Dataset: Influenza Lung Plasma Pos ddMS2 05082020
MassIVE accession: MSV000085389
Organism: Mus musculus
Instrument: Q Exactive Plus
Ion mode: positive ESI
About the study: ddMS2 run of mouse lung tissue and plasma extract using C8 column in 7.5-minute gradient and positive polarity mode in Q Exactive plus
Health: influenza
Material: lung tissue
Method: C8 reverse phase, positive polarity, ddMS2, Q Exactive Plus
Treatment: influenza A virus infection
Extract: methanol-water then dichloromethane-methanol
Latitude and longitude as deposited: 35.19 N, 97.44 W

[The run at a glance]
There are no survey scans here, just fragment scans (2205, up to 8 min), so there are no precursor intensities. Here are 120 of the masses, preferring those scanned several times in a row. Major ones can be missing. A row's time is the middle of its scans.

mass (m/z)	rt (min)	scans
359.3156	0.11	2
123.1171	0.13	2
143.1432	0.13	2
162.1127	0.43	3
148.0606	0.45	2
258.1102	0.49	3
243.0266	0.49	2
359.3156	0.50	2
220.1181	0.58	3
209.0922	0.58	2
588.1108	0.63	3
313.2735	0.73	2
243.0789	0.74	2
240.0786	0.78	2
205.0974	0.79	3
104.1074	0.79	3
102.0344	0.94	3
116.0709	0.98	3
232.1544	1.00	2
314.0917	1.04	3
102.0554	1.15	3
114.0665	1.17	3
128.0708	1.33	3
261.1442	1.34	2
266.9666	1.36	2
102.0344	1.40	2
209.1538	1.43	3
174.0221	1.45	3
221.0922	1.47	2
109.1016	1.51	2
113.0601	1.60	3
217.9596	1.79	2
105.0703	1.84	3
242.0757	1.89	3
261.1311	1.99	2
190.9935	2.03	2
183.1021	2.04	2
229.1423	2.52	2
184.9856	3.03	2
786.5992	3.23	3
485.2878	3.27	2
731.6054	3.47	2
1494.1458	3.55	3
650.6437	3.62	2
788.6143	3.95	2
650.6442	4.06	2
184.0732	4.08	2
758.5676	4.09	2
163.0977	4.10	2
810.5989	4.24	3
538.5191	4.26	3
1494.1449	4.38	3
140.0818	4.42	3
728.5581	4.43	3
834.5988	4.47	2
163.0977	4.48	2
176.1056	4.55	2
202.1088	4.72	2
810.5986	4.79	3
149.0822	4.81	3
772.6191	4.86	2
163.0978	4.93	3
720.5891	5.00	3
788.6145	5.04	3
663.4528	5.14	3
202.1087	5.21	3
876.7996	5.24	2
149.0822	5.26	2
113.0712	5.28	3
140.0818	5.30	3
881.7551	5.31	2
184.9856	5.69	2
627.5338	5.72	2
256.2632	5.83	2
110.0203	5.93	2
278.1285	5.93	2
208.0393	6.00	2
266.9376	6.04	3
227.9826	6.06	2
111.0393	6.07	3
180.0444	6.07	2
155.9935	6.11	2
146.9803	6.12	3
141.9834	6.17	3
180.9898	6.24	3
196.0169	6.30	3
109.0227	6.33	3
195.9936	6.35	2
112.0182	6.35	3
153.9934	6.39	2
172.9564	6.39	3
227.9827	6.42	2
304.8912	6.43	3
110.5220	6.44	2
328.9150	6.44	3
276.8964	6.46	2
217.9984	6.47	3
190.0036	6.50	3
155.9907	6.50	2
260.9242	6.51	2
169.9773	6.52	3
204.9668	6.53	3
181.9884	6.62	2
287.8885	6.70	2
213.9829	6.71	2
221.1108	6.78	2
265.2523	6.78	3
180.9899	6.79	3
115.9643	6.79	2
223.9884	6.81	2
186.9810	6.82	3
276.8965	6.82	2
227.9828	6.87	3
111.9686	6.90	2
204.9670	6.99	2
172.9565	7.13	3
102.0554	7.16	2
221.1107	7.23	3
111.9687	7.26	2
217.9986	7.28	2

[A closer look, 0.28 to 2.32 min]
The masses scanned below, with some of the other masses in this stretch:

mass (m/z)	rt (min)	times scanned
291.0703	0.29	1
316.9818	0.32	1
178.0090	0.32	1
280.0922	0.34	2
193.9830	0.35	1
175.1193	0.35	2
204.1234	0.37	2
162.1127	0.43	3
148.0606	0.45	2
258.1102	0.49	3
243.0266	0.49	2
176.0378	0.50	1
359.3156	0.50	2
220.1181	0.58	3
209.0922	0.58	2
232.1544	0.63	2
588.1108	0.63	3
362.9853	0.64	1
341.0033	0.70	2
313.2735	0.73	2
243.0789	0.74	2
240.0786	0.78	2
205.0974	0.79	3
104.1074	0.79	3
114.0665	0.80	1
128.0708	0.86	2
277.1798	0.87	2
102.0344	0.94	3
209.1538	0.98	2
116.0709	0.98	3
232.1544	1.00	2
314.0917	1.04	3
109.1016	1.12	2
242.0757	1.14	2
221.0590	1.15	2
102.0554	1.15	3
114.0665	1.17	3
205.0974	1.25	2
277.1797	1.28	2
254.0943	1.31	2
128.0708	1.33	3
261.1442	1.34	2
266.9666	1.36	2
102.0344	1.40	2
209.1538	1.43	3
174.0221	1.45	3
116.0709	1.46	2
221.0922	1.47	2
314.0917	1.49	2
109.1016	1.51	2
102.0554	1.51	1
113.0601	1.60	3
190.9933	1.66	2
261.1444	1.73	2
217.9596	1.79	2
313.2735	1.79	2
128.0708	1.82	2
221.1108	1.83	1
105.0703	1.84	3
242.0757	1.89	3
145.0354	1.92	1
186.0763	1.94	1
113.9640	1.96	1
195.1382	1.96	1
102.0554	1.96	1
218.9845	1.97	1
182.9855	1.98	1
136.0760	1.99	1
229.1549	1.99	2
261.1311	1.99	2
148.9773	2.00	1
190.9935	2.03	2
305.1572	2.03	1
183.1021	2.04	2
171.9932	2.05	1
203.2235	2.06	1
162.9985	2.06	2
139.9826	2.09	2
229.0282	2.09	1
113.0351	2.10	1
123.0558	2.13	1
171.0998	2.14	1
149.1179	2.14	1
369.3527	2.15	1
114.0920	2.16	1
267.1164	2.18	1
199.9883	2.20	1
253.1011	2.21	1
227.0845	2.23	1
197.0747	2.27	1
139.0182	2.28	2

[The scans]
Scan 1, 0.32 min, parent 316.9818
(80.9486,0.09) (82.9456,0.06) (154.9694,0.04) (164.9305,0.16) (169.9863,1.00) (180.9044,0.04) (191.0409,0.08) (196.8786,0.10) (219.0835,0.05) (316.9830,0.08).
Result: Reads as inorganic or metal-containing ion. Confidence 0.80.

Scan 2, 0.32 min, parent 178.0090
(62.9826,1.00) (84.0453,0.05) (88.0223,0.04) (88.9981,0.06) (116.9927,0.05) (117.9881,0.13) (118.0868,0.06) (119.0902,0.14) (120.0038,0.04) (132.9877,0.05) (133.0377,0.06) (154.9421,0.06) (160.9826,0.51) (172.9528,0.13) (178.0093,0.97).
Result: Reads as inorganic or metal-containing ion. A better scan would help confirm this. Confidence 0.78.

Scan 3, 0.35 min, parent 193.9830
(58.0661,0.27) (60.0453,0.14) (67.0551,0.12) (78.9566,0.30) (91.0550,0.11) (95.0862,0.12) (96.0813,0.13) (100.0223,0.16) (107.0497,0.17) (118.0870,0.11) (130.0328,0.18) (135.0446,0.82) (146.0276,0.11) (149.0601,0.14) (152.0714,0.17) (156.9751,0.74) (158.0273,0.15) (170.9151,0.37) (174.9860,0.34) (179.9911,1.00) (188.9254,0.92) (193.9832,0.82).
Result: Unassigned.

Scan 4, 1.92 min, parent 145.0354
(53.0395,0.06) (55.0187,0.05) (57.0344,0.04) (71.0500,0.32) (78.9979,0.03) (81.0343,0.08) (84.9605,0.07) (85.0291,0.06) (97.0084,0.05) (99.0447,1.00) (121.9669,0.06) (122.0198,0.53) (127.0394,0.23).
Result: No confident match or formula.

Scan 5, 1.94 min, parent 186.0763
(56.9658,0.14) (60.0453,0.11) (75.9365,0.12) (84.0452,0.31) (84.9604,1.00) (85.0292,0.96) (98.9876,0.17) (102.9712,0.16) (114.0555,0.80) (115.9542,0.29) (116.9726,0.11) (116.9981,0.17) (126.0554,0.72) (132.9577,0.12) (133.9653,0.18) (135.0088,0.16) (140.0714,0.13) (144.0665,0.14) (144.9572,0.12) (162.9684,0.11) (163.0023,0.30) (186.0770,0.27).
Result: Composition C8H12NO4+; not identified further. A better scan would help confirm this.

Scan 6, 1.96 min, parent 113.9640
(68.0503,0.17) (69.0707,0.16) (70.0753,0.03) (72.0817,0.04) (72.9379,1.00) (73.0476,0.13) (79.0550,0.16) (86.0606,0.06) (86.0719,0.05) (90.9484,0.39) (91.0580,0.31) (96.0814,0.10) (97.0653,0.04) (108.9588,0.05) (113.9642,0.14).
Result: Likely iron adduct ion: FeC2H4NO+. Confidence 0.97.

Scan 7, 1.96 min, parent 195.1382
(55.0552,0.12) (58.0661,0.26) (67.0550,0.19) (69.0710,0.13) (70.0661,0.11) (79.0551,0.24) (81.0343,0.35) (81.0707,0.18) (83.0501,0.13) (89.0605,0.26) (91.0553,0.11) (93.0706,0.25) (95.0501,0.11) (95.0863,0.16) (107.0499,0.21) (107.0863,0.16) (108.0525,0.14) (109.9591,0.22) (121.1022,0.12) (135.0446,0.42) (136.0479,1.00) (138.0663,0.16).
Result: Small ions: 138.0663 C6H8N3O+, 121.1022 C9H13+, 107.0863 C8H11+, 107.0499 C7H7O+, 95.0863 C7H11+, 95.0501 C6H7O+, 93.0706 C7H9+, 91.0553 C7H7+, 89.0605 C4H9O2+, 83.0501 C5H7O+, 81.0707 C6H9+, 81.0343 C5H5O+, 79.0551 C6H7+, 69.0710 C5H9+, 67.0550 C5H7+, 58.0661 C3H8N+, 55.0552 C4H7+. Possible markers: 89.0605 (polyethylene glycol unit).

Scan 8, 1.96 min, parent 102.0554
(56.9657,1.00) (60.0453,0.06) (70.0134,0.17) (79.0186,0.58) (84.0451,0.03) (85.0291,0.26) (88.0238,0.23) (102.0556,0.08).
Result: Best ion formula, uncertain: C4H8NO2+. Some main peaks are unassigned, so the spectrum may be mixed.

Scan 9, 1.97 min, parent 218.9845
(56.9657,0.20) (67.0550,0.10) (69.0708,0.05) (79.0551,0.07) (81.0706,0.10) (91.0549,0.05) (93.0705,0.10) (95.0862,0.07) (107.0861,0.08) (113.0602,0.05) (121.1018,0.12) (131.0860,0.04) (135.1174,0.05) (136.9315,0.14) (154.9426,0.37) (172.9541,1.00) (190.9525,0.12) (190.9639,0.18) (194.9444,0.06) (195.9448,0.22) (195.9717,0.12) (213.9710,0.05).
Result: Reads as inorganic or metal-containing ion. A better scan would help confirm this. Confidence 0.78.

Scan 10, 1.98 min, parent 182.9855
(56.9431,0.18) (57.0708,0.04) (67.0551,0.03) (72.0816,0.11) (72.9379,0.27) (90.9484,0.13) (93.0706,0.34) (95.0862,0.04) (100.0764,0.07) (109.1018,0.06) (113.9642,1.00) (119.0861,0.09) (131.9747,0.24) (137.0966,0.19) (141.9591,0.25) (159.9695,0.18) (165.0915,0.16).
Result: Likely iron adduct ion: FeC5H7N2O2+. Confidence 0.92.

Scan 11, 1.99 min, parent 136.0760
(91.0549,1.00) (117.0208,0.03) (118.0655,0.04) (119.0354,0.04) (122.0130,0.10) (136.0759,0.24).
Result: Composition C8H10NO+; not identified further. A better scan would help confirm this. Confidence 0.97.
Peak formulas, by exact mass: m/z 91.0549 C7H7+ (CH3NO lost); m/z 118.0655 C8H8N+ (H2O lost); m/z 136.0759 precursor

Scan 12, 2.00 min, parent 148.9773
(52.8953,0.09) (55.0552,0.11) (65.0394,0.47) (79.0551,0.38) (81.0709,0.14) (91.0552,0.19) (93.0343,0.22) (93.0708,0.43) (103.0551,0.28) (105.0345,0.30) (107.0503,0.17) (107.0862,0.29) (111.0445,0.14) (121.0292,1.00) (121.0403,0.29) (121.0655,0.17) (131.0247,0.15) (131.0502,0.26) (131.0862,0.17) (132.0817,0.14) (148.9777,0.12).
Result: Not annotated.

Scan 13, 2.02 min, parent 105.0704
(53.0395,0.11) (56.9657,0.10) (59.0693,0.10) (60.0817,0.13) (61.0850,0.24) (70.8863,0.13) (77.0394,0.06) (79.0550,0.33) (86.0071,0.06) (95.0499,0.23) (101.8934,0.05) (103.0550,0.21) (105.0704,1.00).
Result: Composition C8H9+; not identified further.

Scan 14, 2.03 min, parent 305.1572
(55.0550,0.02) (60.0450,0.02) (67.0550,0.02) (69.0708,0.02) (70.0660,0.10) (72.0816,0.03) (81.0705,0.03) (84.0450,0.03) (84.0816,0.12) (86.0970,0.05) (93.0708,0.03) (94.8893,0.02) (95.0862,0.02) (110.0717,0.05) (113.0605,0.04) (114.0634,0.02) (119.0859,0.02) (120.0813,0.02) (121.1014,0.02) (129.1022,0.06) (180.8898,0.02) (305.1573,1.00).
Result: Candidate ion formulas, none certain: C10H21N6O5+, score 0.08. Small ions: 121.1014 C9H13+, 120.0813 C8H10N+, 119.0859 C9H11+, 113.0605 C6H9O2+, 110.0717 C5H8N3+, 95.0862 C7H11+, 93.0708 C7H9+, 86.0970 C5H12N+, 84.0816 C5H10N+, 84.0450 C4H6NO+, 81.0705 C6H9+, 72.0816 C4H10N+, 70.0660 C4H8N+, 69.0708 C5H9+, 67.0550 C5H7+, 60.0450 C2H6NO+, 55.0550 C4H7+. Possible markers: 120.0813 (phenylalanine immonium), 110.0717 (histidine immonium), 86.0970 (leucine or isoleucine immonium).

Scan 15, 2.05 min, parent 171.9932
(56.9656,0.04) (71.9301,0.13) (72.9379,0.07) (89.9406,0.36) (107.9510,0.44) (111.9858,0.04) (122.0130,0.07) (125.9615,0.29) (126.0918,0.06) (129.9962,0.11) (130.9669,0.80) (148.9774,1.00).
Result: Reads as inorganic or metal-containing ion. Confidence 0.80.

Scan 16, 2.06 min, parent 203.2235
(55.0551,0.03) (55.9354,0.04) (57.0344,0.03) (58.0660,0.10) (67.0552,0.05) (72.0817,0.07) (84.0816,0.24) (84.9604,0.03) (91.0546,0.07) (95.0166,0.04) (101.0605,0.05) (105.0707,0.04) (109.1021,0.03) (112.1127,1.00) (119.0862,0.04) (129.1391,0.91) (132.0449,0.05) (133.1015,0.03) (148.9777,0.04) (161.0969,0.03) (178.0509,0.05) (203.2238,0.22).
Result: Composition C10H27N4+; not identified further. Confidence 1.00. Likely class: Organonitrogen compounds.
Peak formulas, by exact mass: m/z 58.0660 C3H8N+ (C7H19N3 lost); m/z 67.0552 C5H7+; m/z 72.0817 C4H10N+ (C6H17N3 lost); m/z 84.0816 C5H10N+; m/z 91.0546 C7H7+; m/z 105.0707 C8H9+; m/z 129.1391 C7H17N2+ (C3H10N2 lost); m/z 203.2238 precursor

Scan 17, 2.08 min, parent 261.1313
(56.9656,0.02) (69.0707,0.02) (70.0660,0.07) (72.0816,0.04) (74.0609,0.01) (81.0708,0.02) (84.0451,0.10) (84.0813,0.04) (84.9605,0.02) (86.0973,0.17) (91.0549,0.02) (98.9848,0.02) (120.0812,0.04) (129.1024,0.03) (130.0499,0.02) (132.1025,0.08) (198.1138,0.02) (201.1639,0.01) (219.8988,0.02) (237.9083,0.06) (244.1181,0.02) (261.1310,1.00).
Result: Reads as inorganic or metal-containing ion. A better scan would help confirm this. Confidence 0.78.

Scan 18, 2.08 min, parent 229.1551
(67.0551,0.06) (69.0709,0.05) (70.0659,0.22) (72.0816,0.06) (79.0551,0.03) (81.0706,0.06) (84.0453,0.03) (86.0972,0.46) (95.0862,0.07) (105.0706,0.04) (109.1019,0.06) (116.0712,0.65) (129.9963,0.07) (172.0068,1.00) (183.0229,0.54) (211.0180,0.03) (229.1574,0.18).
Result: C11H21N2O3+; most likely C11H20N2O3 as [M+H]+. No structure assigned. Some main peaks are unassigned, so the spectrum may be mixed.

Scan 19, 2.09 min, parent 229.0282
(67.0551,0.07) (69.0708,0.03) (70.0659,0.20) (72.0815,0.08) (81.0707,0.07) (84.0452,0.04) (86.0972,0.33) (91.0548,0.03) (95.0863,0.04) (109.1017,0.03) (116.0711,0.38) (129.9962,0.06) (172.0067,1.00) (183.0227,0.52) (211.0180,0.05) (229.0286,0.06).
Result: Best ion formula, uncertain: C8H9N2O4S+. This spectrum alone may not be enough to confirm it. Confidence 0.58.
Peak formulas, by exact mass: m/z 67.0551 C5H7+ (C3H2N2O4S lost); m/z 81.0707 C6H9+ (C2N2O4S lost); m/z 84.0452 C4H6NO+ (C4H3NO3S lost); m/z 129.9962 C4H4NO2S+ (C4H5NO2 lost); m/z 172.0067 C6H6NO3S+ (C2H3NO lost); m/z 183.0227 C7H7N2O2S+ (CH2O2 lost); m/z 211.0180 C8H7N2O3S+ (H2O lost); m/z 229.0286 precursor
Ranked candidates for C8H8N2O4S [M+H]+: CC(=O)c1nc(C(=O)NCC(=O)O)cs1 (in silico): 0.11; something else: 0.89

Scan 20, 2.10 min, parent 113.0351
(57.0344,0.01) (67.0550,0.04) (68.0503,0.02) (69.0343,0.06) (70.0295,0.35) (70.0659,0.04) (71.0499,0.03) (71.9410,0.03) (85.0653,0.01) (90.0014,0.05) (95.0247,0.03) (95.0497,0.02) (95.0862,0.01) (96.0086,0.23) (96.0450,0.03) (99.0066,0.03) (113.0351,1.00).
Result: Likely Uracil, O=c1cc[nH]c(=O)[nH]1 or a close isomer (C4H4N2O2, [M+H]+). Confidence 0.72.
Peak formulas, by exact mass: m/z 70.0295 C3H4NO+ (HNCO lost); m/z 95.0247 C4H3N2O+ (H2O lost); m/z 96.0086 C4H2NO2+ (NH3 lost); m/z 113.0351 precursor
Ranked candidates for C4H4N2O2 [M+H]+: Uracil, O=c1cc[nH]c(=O)[nH]1: 0.42; something else: 0.58

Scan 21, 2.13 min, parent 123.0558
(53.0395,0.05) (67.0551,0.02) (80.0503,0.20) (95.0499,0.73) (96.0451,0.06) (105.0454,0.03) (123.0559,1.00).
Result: Composition C6H7N2O+; not identified further.

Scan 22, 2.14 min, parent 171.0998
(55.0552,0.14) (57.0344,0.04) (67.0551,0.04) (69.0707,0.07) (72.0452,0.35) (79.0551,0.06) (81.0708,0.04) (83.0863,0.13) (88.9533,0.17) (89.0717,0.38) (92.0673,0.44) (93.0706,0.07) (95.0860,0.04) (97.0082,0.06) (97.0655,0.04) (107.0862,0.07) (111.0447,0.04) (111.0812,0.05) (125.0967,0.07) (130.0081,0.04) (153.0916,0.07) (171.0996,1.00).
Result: Small ions: 111.0447 C6H7O2+, 97.0655 C6H9O+.

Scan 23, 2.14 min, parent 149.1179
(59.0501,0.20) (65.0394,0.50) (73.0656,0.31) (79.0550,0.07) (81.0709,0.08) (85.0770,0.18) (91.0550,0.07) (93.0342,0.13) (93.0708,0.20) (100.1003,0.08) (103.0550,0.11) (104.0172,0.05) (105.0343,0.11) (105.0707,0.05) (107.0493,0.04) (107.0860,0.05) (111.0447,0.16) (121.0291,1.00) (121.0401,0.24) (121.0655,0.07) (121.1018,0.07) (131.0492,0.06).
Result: Best ion formula, uncertain: C7H17O3+. A better scan would help confirm this.

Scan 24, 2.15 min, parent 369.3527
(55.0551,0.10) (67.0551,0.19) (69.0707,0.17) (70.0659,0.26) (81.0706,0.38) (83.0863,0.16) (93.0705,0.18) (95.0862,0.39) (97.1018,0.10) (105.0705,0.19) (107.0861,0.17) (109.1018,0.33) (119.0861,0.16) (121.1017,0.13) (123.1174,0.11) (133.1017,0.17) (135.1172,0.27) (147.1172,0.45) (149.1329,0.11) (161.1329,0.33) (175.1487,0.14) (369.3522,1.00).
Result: Small ions: 161.1329 C12H17+, 149.1329 C11H17+, 147.1172 C11H15+, 135.1172 C10H15+, 133.1017 C10H13+, 123.1174 C9H15+, 121.1017 C9H13+, 119.0861 C9H11+, 109.1018 C8H13+, 107.0861 C8H11+, 105.0705 C8H9+, 97.1018 C7H13+, 95.0862 C7H11+, 93.0705 C7H9+, 83.0863 C6H11+, 81.0706 C6H9+, 70.0659 C4H8N+, 69.0707 C5H9+, 67.0551 C5H7+, 55.0551 C4H7+. Possible markers: 70.0659 (proline immonium).

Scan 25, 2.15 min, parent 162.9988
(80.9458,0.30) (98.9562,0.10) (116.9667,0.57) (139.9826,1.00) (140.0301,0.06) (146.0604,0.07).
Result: Reads as inorganic or metal-containing ion. Confidence 0.80.

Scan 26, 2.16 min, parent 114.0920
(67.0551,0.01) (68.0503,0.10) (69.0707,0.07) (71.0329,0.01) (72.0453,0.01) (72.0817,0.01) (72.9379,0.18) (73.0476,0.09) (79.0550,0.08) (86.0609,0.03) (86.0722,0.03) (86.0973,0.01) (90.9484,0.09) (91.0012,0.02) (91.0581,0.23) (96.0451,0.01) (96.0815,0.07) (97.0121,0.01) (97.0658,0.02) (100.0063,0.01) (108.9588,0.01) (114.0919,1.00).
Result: C6H12NO+; most likely C6H11NO as [M+H]+. No structure assigned.

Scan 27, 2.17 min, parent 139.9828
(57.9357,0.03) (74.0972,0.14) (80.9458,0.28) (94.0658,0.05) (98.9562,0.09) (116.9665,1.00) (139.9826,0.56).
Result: Reads as inorganic or metal-containing ion. Confidence 0.80.

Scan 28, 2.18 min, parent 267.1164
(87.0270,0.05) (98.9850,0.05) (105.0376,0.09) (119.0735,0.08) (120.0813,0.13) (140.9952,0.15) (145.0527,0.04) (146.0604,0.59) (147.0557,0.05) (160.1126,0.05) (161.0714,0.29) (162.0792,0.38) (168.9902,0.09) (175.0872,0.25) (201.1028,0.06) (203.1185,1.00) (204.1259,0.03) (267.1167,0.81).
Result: Best ion formula, uncertain: C13H19N2O2S+. A better scan would help confirm this. Confidence 0.61.
Peak formulas, by exact mass: m/z 87.0270 C4H7S+ (C9H12N2O2 lost); m/z 105.0376 C4H9OS+ (C9H10N2O lost); m/z 120.0813 C8H10N+ (C5H9NO2S lost); m/z 146.0604 C9H8NO+ (C4H11NOS lost); m/z 147.0557 C8H7N2O+ (C5H12OS lost); m/z 160.1126 C11H14N+ (C2H5NO2S lost); m/z 161.0714 C9H9N2O+ (C4H10OS lost); m/z 162.0792 C9H10N2O+•; m/z 175.0872 C10H11N2O+ (C3H8OS lost); m/z 201.1028 C12H13N2O+; m/z 203.1185 C12H15N2O+ (CH4OS lost); m/z 267.1167 precursor

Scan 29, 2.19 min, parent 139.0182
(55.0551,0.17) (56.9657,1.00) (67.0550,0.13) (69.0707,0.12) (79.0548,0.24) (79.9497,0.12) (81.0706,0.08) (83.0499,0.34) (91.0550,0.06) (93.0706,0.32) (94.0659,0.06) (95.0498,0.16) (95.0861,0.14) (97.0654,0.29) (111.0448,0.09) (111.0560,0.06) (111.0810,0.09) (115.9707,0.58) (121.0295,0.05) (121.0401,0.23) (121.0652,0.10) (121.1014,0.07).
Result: Likely calcium adduct ion: CaC4H7N2O+. A better scan would help confirm this. Confidence 0.77.

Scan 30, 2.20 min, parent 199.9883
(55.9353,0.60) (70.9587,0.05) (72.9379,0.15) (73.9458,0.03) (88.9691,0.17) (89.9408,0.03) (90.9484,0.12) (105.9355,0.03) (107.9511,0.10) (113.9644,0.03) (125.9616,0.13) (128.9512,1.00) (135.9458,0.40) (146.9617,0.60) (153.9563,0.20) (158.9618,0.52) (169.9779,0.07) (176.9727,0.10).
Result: Reads as inorganic or metal-containing ion. Confidence 0.80.

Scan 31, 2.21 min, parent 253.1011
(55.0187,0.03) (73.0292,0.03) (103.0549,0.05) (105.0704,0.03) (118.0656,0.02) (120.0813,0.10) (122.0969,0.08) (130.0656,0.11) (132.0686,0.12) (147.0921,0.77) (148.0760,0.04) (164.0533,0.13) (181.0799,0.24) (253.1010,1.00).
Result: C12H17N2O2S+; most likely C12H16N2O2S as [M+H]+. No structure assigned. Confidence 0.89. Likely class: Benzene and substituted derivatives.
Peak formulas, by exact mass: m/z 73.0292 C3H5O2+ (C9H12N2S lost); m/z 103.0549 C8H7+ (C4H10N2O2S lost); m/z 105.0704 C8H9+ (C4H8N2O2S lost); m/z 120.0813 C8H10N+ (C4H7NO2S lost); m/z 122.0969 C8H12N+ (C4H5NO2S lost); m/z 130.0656 C9H8N+ (C3H9NO2S lost); m/z 132.0686 C8H8N2+•; m/z 147.0921 C9H11N2+ (C3H6O2S lost); m/z 148.0760 C9H10NO+ (C3H7NOS lost); m/z 164.0533 C9H10NS+ (C3H7NO2 lost); m/z 181.0799 C9H13N2S+ (C3H4O2 lost); m/z 253.1010 precursor
Ranked candidates for C12H16N2O2S [M+H]+: Cc1cccc(C)c1N=C(N)SCCC(=O)O (in silico): 0.17; something else: 0.83

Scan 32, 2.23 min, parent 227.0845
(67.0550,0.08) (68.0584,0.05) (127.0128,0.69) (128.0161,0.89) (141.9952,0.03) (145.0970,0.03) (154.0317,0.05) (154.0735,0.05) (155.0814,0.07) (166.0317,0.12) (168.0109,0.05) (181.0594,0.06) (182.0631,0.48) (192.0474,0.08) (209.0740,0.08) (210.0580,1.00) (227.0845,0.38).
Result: Likely iron adduct ion: FeC9H19N2O+. Confidence 0.84.

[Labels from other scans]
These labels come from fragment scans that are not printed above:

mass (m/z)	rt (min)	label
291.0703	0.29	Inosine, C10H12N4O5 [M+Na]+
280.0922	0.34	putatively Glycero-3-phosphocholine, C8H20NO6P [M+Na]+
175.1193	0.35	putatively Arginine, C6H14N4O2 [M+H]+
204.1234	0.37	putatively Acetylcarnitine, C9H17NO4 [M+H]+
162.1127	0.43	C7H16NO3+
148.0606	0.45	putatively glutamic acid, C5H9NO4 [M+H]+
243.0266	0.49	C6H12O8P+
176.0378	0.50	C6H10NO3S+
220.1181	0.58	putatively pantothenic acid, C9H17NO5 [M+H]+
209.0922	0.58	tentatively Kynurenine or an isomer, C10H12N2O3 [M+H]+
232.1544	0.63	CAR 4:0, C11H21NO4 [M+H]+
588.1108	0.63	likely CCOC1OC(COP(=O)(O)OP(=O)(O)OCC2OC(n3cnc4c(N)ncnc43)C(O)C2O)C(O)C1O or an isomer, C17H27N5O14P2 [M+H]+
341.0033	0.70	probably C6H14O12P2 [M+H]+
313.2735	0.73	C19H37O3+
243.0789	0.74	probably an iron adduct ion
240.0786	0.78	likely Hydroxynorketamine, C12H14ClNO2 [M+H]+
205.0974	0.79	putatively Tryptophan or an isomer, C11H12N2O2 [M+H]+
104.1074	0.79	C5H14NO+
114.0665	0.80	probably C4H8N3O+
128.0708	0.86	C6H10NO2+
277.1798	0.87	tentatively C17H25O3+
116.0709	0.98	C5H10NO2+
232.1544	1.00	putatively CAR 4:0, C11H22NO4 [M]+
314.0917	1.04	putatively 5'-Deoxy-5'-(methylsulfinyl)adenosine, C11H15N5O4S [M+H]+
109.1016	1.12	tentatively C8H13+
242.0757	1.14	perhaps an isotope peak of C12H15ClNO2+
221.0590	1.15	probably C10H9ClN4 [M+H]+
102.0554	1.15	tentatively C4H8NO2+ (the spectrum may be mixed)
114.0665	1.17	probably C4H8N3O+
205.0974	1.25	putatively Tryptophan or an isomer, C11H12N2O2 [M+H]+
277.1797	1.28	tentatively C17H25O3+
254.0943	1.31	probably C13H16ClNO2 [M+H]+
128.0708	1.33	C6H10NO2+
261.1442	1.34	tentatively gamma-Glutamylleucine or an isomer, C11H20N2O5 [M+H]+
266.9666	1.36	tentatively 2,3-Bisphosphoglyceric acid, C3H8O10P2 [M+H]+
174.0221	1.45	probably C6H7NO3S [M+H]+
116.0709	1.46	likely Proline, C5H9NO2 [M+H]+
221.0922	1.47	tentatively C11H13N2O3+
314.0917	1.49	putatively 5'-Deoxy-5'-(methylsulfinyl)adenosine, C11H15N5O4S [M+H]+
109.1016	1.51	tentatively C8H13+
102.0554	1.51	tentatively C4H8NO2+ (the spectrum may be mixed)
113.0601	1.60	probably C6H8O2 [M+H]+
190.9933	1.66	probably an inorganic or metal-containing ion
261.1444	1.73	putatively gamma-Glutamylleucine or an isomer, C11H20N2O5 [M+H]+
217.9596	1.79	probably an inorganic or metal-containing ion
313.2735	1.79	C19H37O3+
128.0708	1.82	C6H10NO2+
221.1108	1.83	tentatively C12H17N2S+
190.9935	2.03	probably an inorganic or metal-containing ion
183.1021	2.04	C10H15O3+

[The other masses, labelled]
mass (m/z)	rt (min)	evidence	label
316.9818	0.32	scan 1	probably an inorganic or metal-containing ion
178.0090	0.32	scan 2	probably an inorganic or metal-containing ion
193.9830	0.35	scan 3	not assigned
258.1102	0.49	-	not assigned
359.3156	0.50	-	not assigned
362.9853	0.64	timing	probably [M+Na]+ of the molecule that gives 341.0033 (C6H14O12P2)
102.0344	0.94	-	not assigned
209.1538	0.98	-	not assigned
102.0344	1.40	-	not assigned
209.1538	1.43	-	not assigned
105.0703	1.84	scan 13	probably C8H9+
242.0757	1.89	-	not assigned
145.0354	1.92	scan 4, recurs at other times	not assigned (perhaps background, or a peak's tail)
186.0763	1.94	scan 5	probably C8H12NO4+
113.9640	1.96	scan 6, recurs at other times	probably an iron adduct ion (perhaps background, or a peak's tail)
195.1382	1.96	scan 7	not assigned
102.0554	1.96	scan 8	tentatively C4H8NO2+ (the spectrum may be mixed)
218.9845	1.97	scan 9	probably an inorganic or metal-containing ion
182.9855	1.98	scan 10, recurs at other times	probably an iron adduct ion (perhaps background, or a peak's tail)
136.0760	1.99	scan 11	probably C8H10NO+
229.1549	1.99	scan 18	probably C11H20N2O3 [M+H]+ (the spectrum may be mixed)
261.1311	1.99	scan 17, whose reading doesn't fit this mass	not assigned
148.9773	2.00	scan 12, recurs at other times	not assigned (perhaps background, or a peak's tail)
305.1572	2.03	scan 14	not assigned
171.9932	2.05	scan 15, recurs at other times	probably an inorganic or metal-containing ion (perhaps background, or a peak's tail)
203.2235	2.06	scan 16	C10H27N4+
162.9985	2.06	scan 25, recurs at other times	probably an inorganic or metal-containing ion (perhaps background, or a peak's tail)
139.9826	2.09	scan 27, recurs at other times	probably an inorganic or metal-containing ion (perhaps background, or a peak's tail)
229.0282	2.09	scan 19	tentatively C8H9N2O4S+
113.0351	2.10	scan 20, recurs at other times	likely Uracil or an isomer, C4H4N2O2 [M+H]+ (perhaps background, or a peak's tail)
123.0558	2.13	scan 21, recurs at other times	probably C6H7N2O+ (perhaps background, or a peak's tail)
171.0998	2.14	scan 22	not assigned
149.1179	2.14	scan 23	tentatively C7H17O3+
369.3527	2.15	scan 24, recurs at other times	not assigned (perhaps background, or a peak's tail)
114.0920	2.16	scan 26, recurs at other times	probably C6H11NO [M+H]+ (perhaps background, or a peak's tail)
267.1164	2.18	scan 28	tentatively C13H19N2O2S+
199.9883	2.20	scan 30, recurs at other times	probably an inorganic or metal-containing ion (perhaps background, or a peak's tail)
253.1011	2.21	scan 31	probably C12H16N2O2S [M+H]+
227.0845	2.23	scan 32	probably an iron adduct ion
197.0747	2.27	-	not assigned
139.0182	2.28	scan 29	probably a calcium adduct ion

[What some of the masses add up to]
- At 0.70 min, 2 masses probably come from one molecule, C6H14O12P2: 341.0033 [M+H]+ and 362.9853 [M+Na]+.